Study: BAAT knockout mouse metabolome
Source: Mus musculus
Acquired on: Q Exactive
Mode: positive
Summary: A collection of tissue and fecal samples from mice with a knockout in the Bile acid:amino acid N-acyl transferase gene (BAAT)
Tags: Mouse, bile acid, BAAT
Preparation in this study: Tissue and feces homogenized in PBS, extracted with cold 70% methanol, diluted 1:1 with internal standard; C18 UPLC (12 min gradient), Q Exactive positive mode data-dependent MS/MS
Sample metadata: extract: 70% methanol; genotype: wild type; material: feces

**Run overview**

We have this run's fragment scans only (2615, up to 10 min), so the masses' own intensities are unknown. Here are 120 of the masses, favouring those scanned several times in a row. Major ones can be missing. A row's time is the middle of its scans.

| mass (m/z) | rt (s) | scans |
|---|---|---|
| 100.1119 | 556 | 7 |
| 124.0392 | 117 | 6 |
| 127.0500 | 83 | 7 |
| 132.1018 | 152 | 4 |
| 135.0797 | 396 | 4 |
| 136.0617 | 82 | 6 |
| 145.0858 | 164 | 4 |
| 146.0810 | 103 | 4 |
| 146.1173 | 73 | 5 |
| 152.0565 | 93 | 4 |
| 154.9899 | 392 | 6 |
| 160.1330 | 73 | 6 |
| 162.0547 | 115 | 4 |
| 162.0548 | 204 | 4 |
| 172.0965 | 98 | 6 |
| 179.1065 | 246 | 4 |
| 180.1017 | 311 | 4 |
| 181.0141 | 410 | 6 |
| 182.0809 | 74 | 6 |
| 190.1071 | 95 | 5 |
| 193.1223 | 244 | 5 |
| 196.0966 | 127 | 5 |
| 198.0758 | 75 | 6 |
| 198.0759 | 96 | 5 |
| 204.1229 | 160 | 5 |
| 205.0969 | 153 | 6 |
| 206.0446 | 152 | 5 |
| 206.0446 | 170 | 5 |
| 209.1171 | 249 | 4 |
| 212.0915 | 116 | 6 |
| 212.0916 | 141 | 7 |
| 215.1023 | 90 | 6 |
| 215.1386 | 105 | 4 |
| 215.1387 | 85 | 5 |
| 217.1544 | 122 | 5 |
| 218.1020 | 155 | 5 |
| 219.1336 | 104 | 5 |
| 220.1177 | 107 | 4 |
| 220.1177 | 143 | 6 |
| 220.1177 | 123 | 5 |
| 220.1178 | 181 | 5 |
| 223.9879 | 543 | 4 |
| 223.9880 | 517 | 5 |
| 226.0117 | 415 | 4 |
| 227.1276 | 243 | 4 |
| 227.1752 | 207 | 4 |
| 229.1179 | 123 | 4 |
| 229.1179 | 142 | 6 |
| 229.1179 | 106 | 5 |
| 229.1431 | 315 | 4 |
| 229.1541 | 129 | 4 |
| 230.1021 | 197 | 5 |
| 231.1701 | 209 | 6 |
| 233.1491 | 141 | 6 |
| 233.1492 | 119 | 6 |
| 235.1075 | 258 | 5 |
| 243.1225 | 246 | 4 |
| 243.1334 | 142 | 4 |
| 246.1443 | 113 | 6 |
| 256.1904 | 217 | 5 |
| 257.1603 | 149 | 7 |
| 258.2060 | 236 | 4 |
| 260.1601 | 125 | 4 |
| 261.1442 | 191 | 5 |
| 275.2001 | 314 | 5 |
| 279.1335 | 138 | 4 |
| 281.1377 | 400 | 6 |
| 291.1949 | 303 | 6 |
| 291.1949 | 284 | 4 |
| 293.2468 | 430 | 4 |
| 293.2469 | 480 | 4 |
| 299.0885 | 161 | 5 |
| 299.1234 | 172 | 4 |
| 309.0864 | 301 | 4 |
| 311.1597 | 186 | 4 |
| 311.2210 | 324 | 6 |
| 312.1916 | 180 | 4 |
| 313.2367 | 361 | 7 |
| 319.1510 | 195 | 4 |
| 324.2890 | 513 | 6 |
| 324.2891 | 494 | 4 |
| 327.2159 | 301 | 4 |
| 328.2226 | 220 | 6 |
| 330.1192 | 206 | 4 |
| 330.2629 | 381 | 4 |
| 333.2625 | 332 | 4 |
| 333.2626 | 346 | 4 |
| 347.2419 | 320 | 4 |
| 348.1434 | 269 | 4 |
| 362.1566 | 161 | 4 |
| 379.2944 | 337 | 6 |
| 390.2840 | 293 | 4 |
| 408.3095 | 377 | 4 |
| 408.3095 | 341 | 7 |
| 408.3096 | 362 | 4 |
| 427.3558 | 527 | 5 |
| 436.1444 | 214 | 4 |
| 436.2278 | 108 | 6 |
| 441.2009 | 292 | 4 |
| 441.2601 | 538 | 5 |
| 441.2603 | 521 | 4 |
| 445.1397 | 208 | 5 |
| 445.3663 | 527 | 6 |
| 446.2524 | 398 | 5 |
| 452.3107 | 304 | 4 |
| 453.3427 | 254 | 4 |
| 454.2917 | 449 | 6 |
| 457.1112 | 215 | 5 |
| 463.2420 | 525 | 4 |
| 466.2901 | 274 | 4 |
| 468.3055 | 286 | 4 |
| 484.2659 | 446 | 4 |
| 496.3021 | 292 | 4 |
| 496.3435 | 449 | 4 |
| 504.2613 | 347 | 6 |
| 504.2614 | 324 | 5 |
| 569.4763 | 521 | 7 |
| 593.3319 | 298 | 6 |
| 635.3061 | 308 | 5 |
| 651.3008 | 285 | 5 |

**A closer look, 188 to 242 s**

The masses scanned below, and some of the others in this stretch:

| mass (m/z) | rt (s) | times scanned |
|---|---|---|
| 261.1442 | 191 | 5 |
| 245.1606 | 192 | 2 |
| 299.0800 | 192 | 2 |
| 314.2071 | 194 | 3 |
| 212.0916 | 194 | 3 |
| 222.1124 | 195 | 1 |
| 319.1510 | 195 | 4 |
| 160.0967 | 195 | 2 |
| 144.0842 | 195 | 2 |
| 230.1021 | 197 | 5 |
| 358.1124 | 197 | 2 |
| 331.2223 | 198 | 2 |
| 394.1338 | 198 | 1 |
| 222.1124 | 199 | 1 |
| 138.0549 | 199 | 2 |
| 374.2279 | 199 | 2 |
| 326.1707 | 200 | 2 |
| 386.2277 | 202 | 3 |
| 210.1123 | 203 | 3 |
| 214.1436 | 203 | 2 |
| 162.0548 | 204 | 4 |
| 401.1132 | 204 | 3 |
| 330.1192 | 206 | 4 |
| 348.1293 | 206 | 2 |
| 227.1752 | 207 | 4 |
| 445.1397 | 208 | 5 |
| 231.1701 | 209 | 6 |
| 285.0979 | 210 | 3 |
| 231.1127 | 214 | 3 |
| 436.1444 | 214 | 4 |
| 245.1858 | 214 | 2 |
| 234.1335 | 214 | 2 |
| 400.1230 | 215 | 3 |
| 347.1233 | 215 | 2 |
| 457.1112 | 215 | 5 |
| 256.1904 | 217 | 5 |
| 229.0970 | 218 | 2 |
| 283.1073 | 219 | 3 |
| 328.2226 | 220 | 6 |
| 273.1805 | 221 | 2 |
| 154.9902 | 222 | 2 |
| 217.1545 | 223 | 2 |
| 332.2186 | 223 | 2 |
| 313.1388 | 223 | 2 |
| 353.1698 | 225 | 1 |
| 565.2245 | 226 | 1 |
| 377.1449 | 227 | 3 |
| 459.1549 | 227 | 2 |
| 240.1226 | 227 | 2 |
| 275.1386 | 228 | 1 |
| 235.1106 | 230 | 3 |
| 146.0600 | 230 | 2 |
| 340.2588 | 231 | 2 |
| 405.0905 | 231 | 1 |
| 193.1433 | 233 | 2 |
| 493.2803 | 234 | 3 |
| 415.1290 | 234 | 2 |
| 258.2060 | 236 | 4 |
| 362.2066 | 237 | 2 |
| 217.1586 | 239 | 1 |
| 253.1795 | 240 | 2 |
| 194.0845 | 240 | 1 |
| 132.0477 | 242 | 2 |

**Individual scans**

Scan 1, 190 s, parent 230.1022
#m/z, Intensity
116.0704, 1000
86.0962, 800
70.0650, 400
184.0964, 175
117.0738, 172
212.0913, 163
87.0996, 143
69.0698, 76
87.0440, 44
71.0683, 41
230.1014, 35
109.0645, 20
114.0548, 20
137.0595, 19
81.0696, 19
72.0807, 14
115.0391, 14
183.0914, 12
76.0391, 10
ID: Ion C10H16NO5+, likely [M+H]+ of C10H15NO5; structure open. Class: Carboxylic acids and derivatives.
Ranked candidates for C10H15NO5 [M+H]+:
1-(4-carboxybutanoyl)pyrrolidine-2-carboxylic acid, O=C(O)CCCC(=O)N1CCCC1C(=O)O 0.16
CC(CC(=O)O)C(=O)N1CCCC1C(=O)O 0.16
1-[(3R)-3-carboxybutanoyl]pyrrolidine-2-carboxylic acid, CC(CC(=O)N1CCCC1C(=O)O)C(=O)O 0.16
none of these 0.52

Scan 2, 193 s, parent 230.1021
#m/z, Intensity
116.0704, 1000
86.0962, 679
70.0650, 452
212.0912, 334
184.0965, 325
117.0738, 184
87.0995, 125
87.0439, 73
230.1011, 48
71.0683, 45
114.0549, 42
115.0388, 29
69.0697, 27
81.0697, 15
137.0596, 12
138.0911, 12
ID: Ion C10H16NO5+, likely [M+H]+ of C10H15NO5; structure open. Class: Carboxylic acids and derivatives.
Ranked candidates for C10H15NO5 [M+H]+:
1-(4-carboxybutanoyl)pyrrolidine-2-carboxylic acid, O=C(O)CCCC(=O)N1CCCC1C(=O)O 0.16
CC(CC(=O)O)C(=O)N1CCCC1C(=O)O 0.16
1-[(3R)-3-carboxybutanoyl]pyrrolidine-2-carboxylic acid, CC(CC(=O)N1CCCC1C(=O)O)C(=O)O 0.16
none of these 0.52

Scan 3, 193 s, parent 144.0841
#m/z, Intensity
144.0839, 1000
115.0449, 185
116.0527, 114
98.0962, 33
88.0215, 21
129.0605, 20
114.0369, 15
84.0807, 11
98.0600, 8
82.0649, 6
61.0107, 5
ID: Assigned product ions: 116.0527 C5H10NS+, 114.0369 C5H8NS+, 98.0962 C6H12N+, 88.0215 C3H6NS+. Ion formula C7H14NS+; adduct and structure open.
Ranked candidates:
2-sec-Butyl-4,5-dihydrothiazole, CCC(C)C1=NCCS1 as [M+H]+ 0.26
3,3-diethyl-2H-1,3-thiazol-3-ium, CC[N+]1(CC)C=CSC1 as [M]+ 0.07
3-ethyl-4,5-dimethyl-2H-1,3-thiazole, CCN1CSC(C)=C1C as [M+H]+ 0.07
CCC1=[N+](CC)CCS1 as [M]+ (in silico) 0.05
none of these 0.55

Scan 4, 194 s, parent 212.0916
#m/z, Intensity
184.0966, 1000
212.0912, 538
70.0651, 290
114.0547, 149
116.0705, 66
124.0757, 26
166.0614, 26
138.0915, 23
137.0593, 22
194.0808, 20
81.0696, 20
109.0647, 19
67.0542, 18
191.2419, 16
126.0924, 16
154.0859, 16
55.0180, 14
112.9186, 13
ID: Elutes with scan 1, and the two masses fit one molecule, C10H15NO5, as [M+H]+ there and [M+H-H2O]+ here. The ion is then C10H14NO4+.

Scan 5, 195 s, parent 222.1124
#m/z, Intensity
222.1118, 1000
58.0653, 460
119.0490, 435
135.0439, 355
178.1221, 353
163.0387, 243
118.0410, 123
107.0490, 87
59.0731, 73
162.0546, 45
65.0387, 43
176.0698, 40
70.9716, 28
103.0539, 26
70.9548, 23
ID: Assigned ions: 178.1221 C11H16NO+, 163.0387 C9H7O3+, 135.0439 C8H7O2+, 119.0490 C8H7O+, 107.0490 C7H7O+, 58.0653 C3H8N+. Ion formula C12H16NO3+; adduct and structure open.

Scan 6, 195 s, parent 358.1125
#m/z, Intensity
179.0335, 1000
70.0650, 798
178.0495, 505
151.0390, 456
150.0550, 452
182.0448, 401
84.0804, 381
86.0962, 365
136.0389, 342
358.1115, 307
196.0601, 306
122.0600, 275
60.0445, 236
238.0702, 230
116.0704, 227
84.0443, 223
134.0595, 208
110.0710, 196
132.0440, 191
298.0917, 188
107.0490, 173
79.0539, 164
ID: Ion formula C15H20NO9+; adduct and structure open. Class: Carboxylic acids and derivatives. Possibly formed in the source.

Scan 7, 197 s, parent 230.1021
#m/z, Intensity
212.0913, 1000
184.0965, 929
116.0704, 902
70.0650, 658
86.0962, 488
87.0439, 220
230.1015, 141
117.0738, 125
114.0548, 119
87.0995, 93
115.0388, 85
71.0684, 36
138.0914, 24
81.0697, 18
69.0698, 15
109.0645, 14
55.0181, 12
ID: Ion C10H16NO5+, likely [M+H]+ of C10H15NO5; structure open. Class: Carboxylic acids and derivatives.
Ranked candidates for C10H15NO5 [M+H]+:
1-(4-carboxybutanoyl)pyrrolidine-2-carboxylic acid, O=C(O)CCCC(=O)N1CCCC1C(=O)O 0.16
CC(CC(=O)O)C(=O)N1CCCC1C(=O)O 0.16
1-[(3R)-3-carboxybutanoyl]pyrrolidine-2-carboxylic acid, CC(CC(=O)N1CCCC1C(=O)O)C(=O)O 0.16
none of these 0.52

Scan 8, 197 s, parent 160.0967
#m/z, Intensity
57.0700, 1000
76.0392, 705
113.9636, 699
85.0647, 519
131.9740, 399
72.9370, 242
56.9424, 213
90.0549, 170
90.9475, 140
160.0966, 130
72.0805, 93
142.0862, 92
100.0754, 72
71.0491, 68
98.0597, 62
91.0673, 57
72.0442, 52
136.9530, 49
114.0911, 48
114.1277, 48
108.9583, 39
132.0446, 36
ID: Peaks explained: 76.0392 C2H6NO2+, 57.0700 C4H9+. Ion C7H14NO3+, likely [M+H]+ of C7H13NO3; structure open. Class: Carboxylic acids and derivatives.
Ranked candidates for C7H13NO3 [M+H]+:
Gly-C5:0, CCCCC(=O)NCC(=O)O 0.29
Isovalerylglycine, CC(C)CC(=O)NCC(=O)O 0.15
2-methylbutyrylglycine, CCC(C)C(=O)NCC(=O)O 0.05
none of these 0.51

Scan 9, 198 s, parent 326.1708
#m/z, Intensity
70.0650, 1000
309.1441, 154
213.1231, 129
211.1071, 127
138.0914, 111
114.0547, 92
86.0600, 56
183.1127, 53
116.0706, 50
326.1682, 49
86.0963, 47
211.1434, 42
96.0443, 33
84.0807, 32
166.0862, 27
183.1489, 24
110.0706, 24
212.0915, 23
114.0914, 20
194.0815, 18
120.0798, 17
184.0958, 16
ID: Ion C15H24N3O5+, likely [M+H]+ of C15H23N3O5; structure open.

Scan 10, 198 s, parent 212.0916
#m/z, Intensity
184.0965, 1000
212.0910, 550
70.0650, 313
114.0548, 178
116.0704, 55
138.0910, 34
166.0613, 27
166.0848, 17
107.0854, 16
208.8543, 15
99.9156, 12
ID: Comes out with scan 1, and the two masses fit one molecule, C10H15NO5, as [M+H]+ there and [M+H-H2O]+ here. That would make the ion C10H14NO4+.

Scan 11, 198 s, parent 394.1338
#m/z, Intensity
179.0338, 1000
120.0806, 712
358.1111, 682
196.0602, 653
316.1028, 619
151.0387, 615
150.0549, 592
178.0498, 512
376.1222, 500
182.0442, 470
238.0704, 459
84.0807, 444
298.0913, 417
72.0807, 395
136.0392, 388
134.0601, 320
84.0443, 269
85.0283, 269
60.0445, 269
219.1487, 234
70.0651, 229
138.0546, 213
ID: Assigned ions: 179.0338 C9H7O4+, 120.0806 C8H10N+. Ion C15H24NO11+, likely [M+H]+ of C15H23NO11; structure open.
Ranked candidates for C15H23NO11 [M+H]+:
CC(=O)NC1C(O)CC(O)(C(=O)O)OC1C(OC(C)=O)C(O)COC(C)=O 0.32
CC(=O)NC1C(O)CC(O)(C(=O)O)OC1C(O)C(COC(C)=O)OC(C)=O 0.13
CC(=O)NC(C(O)CC(=O)C(=O)O)C(O)C(OC(C)=O)C(O)COC(C)=O 0.07
none of these 0.48

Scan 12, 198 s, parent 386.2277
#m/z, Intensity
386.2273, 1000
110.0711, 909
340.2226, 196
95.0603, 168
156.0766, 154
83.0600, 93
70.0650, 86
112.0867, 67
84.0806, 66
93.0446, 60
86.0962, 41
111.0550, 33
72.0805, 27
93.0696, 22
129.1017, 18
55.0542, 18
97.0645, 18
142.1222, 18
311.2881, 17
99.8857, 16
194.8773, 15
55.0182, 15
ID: Ion formula probably C18H32N3O6+. Class: Carboxylic acids and derivatives.

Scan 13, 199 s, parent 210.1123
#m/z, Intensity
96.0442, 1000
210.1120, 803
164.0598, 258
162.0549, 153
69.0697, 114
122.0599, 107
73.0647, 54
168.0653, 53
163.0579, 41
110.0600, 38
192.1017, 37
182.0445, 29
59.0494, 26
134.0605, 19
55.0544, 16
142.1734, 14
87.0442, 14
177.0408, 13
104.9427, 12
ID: Ion formula probably C11H16NO3+.
Ranked candidates for C11H15NO3 [M+H]+:
2-(3-hydroxypyridin-1-ium-1-yl)-4-methylpentanoate, CC(C)CC(C(=O)[O-])[n+]1cccc(O)c1 0.14
none of these 0.86

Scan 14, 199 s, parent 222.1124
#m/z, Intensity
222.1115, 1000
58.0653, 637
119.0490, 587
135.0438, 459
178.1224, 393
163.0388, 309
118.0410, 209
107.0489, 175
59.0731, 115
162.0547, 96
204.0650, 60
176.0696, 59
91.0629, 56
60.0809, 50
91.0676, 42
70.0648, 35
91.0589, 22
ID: Ion formula C12H16NO3+; adduct and structure open.

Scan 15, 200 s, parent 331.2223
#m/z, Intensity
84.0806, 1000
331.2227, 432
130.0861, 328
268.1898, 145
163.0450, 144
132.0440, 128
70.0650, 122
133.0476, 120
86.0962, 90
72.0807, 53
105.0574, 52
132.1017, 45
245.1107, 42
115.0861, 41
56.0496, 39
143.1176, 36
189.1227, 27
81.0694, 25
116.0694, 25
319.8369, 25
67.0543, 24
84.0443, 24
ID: Fragments: 130.0861 C6H12NO2+, 84.0806 C5H10N+. Ion C16H31N2O5+, likely [M+H]+ of C16H30N2O5; structure open. Class: Carboxylic acids and derivatives.
Ranked candidates for C16H30N2O5 [M+H]+:
NC(CCCCNC(=O)CCCCCCCCC(=O)O)C(=O)O (in silico) 0.12
NCCCCC(NC(=O)CCCCCCCCC(=O)O)C(=O)O (in silico) 0.07
none of these 0.81

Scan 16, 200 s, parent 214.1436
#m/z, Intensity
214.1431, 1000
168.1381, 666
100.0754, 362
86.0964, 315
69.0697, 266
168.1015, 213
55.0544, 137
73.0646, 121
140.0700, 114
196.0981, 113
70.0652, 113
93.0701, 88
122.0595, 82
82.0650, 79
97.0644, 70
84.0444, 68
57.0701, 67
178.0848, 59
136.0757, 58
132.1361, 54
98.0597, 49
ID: Fragment formulas: 168.1381 C10H18NO+, 100.0754 C5H10NO+, 86.0964 C5H12N+. Level 3: related to the [M+H]+ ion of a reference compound, CCC=CC(=O)NC(C(=O)O)C(C)C, with +CH2 (+14.0157 Da). Likely C11H19NO3, observed as [M+H]+. The formula is firmer than the structure.

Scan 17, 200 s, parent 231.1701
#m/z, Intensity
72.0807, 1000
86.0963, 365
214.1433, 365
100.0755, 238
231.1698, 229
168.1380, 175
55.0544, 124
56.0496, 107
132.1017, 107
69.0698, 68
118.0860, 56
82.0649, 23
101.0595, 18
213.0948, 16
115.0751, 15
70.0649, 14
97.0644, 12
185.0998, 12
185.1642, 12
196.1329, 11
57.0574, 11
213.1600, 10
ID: Ion C11H23N2O3+, likely [M+H]+ of C11H22N2O3; structure open. Class: Carboxylic acids and derivatives.
Ranked candidates for C11H22N2O3 [M+H]+:
Valylleucine, CC(C)CC(NC(=O)C(N)C(C)C)C(=O)O 0.15
ValylIsoleucine, CCC(C)C(NC(=O)C(N)C(C)C)C(=O)O 0.09
none of these 0.76

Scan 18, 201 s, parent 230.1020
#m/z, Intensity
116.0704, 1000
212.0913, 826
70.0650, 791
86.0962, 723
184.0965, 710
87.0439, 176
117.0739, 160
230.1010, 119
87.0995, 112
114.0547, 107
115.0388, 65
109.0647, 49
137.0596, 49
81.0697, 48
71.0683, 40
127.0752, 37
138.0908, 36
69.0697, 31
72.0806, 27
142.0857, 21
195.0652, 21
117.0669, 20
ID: Ion C10H16NO5+, likely [M+H]+ of C10H15NO5; structure open. Class: Carboxylic acids and derivatives.
Ranked candidates for C10H15NO5 [M+H]+:
1-(4-carboxybutanoyl)pyrrolidine-2-carboxylic acid, O=C(O)CCCC(=O)N1CCCC1C(=O)O 0.16
CC(CC(=O)O)C(=O)N1CCCC1C(=O)O 0.16
1-[(3R)-3-carboxybutanoyl]pyrrolidine-2-carboxylic acid, CC(CC(=O)N1CCCC1C(=O)O)C(=O)O 0.16
none of these 0.52

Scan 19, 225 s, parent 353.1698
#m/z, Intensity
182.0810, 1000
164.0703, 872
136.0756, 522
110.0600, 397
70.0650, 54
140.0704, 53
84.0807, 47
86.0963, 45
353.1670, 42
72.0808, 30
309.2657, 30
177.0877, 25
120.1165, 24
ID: Ion formula probably C17H25N2O6+. This ion alone may not settle the call.

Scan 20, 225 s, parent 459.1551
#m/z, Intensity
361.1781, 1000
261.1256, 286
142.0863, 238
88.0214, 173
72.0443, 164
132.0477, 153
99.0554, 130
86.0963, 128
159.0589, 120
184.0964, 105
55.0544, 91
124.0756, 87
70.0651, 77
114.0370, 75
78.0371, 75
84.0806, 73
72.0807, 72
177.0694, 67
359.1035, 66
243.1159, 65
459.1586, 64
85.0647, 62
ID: Precursor loses H3PO4 to 361.1781. Peaks explained: 361.1781 C16H29N2O5S+, 142.0863 C7H12NO2+, 88.0214 C3H6NS+. Ion formula probably C16H32N2O9PS+.

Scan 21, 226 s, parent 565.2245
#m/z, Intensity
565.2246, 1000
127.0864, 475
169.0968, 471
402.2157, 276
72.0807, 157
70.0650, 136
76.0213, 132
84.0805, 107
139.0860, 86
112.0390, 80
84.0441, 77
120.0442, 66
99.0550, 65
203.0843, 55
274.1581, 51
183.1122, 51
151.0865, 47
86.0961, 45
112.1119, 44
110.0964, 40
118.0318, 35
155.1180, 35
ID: By mass alone: 169.0968 C8H13N2O2+, 127.0864 C6H11N2O+, 84.0805 C5H10N+, 72.0807 C4H10N+, 70.0650 C4H8N+. Often a marker: 84.0805 (lysine or pipecolate immonium), 70.0650 (proline immonium); isomers are possible. No formula scored well. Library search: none.

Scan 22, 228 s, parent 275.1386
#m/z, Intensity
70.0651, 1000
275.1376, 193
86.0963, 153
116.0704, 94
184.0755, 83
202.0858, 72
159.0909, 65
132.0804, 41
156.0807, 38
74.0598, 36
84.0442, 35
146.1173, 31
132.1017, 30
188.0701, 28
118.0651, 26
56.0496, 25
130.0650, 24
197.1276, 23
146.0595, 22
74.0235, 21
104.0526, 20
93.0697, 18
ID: Fragments: 184.0755 C12H10NO+, 116.0704 C5H10NO2+, 86.0963 C5H12N+, 70.0651 C4H8N+. Ion C15H19N2O3+, likely [M+H]+ of C15H18N2O3; structure open. Class: Carboxylic acids and derivatives.

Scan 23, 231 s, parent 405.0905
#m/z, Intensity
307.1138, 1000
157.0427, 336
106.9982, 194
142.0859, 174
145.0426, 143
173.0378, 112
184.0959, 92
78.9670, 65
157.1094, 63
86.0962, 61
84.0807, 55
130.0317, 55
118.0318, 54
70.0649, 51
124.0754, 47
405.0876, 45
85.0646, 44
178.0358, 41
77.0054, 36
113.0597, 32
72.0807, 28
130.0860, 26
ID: Precursor loses H3PO4 to 307.1138. [M+H]+ of C12H25N2O7PS2, probably CSSCCNC(=O)CCNC(=O)C(O)C(C)(C)COP(=O)(O)O.
Ranked candidates for C12H25N2O7PS2 [M+H]+:
CSSCCNC(=O)CCNC(=O)C(O)C(C)(C)COP(=O)(O)O 0.74
none of these 0.26

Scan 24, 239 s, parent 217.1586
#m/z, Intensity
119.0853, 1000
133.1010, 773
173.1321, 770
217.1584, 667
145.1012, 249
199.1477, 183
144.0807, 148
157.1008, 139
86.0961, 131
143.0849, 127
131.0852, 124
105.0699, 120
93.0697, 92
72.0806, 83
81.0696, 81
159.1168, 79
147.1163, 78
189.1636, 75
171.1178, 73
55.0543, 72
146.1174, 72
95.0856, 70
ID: Precursor loses H2O to 199.1477. By mass alone: 173.1321 C13H17+, 145.1012 C11H13+, 144.0807 C10H10N+, 133.1010 C10H13+, 119.0853 C9H11+. No formula scored well. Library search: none.

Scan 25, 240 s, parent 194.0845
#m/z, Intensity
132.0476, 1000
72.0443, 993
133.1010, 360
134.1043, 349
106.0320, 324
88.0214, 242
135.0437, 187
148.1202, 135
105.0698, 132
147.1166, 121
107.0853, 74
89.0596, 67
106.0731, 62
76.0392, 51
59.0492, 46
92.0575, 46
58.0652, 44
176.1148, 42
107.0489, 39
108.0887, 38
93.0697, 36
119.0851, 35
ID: Fragment formulas: 132.0476 C5H10NOS+, 106.0320 C3H8NOS+, 88.0214 C3H6NS+, 72.0443 C3H6NO+. Ion C7H16NO3S+, likely [M+H]+ of C7H15NO3S; structure open.
Ranked candidates for C7H15NO3S [M+H]+:
CN(C)C(=S)OCCOCCO (in silico) 0.10
CC(OCCO)SC(=O)N(C)C (in silico) 0.03
none of these 0.87

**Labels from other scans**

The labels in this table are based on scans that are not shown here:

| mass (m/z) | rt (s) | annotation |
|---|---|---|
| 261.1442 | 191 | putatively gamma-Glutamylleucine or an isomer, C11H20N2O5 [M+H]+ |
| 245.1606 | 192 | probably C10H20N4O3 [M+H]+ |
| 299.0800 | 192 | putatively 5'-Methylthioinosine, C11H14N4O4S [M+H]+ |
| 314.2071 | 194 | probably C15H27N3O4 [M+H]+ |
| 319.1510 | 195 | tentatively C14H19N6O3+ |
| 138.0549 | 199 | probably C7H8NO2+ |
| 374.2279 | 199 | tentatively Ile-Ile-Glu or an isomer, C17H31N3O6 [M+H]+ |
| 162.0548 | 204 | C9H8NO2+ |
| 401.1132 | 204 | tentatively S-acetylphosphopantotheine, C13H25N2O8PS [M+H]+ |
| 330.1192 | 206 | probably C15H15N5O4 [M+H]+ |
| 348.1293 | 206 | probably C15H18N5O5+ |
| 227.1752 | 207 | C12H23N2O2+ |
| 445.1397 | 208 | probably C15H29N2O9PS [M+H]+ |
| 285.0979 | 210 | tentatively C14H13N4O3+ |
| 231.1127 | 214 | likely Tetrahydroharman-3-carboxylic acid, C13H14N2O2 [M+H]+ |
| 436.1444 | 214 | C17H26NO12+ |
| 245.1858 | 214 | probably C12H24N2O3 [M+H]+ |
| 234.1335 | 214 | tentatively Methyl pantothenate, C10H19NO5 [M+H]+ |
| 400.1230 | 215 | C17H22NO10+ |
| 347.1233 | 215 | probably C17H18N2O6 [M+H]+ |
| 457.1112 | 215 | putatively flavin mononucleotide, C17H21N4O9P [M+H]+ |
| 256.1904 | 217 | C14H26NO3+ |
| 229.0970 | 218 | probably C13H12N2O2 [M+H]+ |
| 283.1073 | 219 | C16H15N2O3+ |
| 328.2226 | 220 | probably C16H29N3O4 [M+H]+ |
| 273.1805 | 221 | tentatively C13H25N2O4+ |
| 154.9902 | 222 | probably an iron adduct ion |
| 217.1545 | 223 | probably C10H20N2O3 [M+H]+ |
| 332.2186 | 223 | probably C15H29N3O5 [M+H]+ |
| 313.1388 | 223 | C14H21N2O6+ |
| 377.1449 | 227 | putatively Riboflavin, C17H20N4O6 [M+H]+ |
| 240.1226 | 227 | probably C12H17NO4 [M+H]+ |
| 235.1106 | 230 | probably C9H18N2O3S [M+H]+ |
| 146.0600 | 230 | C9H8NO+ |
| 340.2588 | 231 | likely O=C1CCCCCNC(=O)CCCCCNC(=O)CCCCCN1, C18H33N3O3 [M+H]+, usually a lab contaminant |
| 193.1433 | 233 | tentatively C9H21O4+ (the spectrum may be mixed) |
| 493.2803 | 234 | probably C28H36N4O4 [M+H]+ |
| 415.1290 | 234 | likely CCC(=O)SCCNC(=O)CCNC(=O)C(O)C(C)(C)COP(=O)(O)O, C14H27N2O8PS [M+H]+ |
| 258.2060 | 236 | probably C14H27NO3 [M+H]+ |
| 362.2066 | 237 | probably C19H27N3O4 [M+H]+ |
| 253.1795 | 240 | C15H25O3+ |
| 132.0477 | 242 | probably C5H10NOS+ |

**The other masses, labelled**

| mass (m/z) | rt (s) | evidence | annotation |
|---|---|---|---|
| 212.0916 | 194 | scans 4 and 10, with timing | probably [M+H-H2O]+ of the molecule that gives 230.1021 (C10H15NO5) |
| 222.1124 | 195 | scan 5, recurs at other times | C12H16NO3+ (perhaps background, or a peak's tail) |
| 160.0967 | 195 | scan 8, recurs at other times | probably C7H13NO3 [M+H]+ (perhaps background, or a peak's tail) |
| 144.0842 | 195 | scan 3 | C7H14NS+ |
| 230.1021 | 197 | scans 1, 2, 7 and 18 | probably C10H15NO5 [M+H]+ |
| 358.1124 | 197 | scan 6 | C15H20NO9+ |
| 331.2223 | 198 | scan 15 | probably C16H30N2O5 [M+H]+ |
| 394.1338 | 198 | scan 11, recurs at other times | probably C15H23NO11 [M+H]+ (perhaps background, or a peak's tail) |
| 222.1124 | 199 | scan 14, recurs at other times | C12H16NO3+ (perhaps background, or a peak's tail) |
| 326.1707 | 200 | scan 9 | probably C15H23N3O5 [M+H]+ |
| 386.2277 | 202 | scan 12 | tentatively C18H32N3O6+ |
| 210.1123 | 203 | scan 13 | tentatively C11H16NO3+ |
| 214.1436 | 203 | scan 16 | probably C11H19NO3 [M+H]+ |
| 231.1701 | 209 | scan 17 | probably C11H22N2O3 [M+H]+ |
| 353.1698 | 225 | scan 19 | tentatively C17H25N2O6+ |
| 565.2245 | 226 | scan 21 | no label |
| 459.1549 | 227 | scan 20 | tentatively C16H32N2O9PS+ |
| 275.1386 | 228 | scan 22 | probably C15H18N2O3 [M+H]+ |
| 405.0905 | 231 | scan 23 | likely CSSCCNC(=O)CCNC(=O)C(O)C(C)(C)COP(=O)(O)O, C12H25N2O7PS2 [M+H]+ |
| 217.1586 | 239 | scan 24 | no label |
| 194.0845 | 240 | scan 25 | probably C7H15NO3S [M+H]+ |

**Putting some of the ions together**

- At 197 s, 2 masses probably come from one molecule, C10H15NO5: 230.1021 [M+H]+ and 212.0916 [M+H-H2O]+.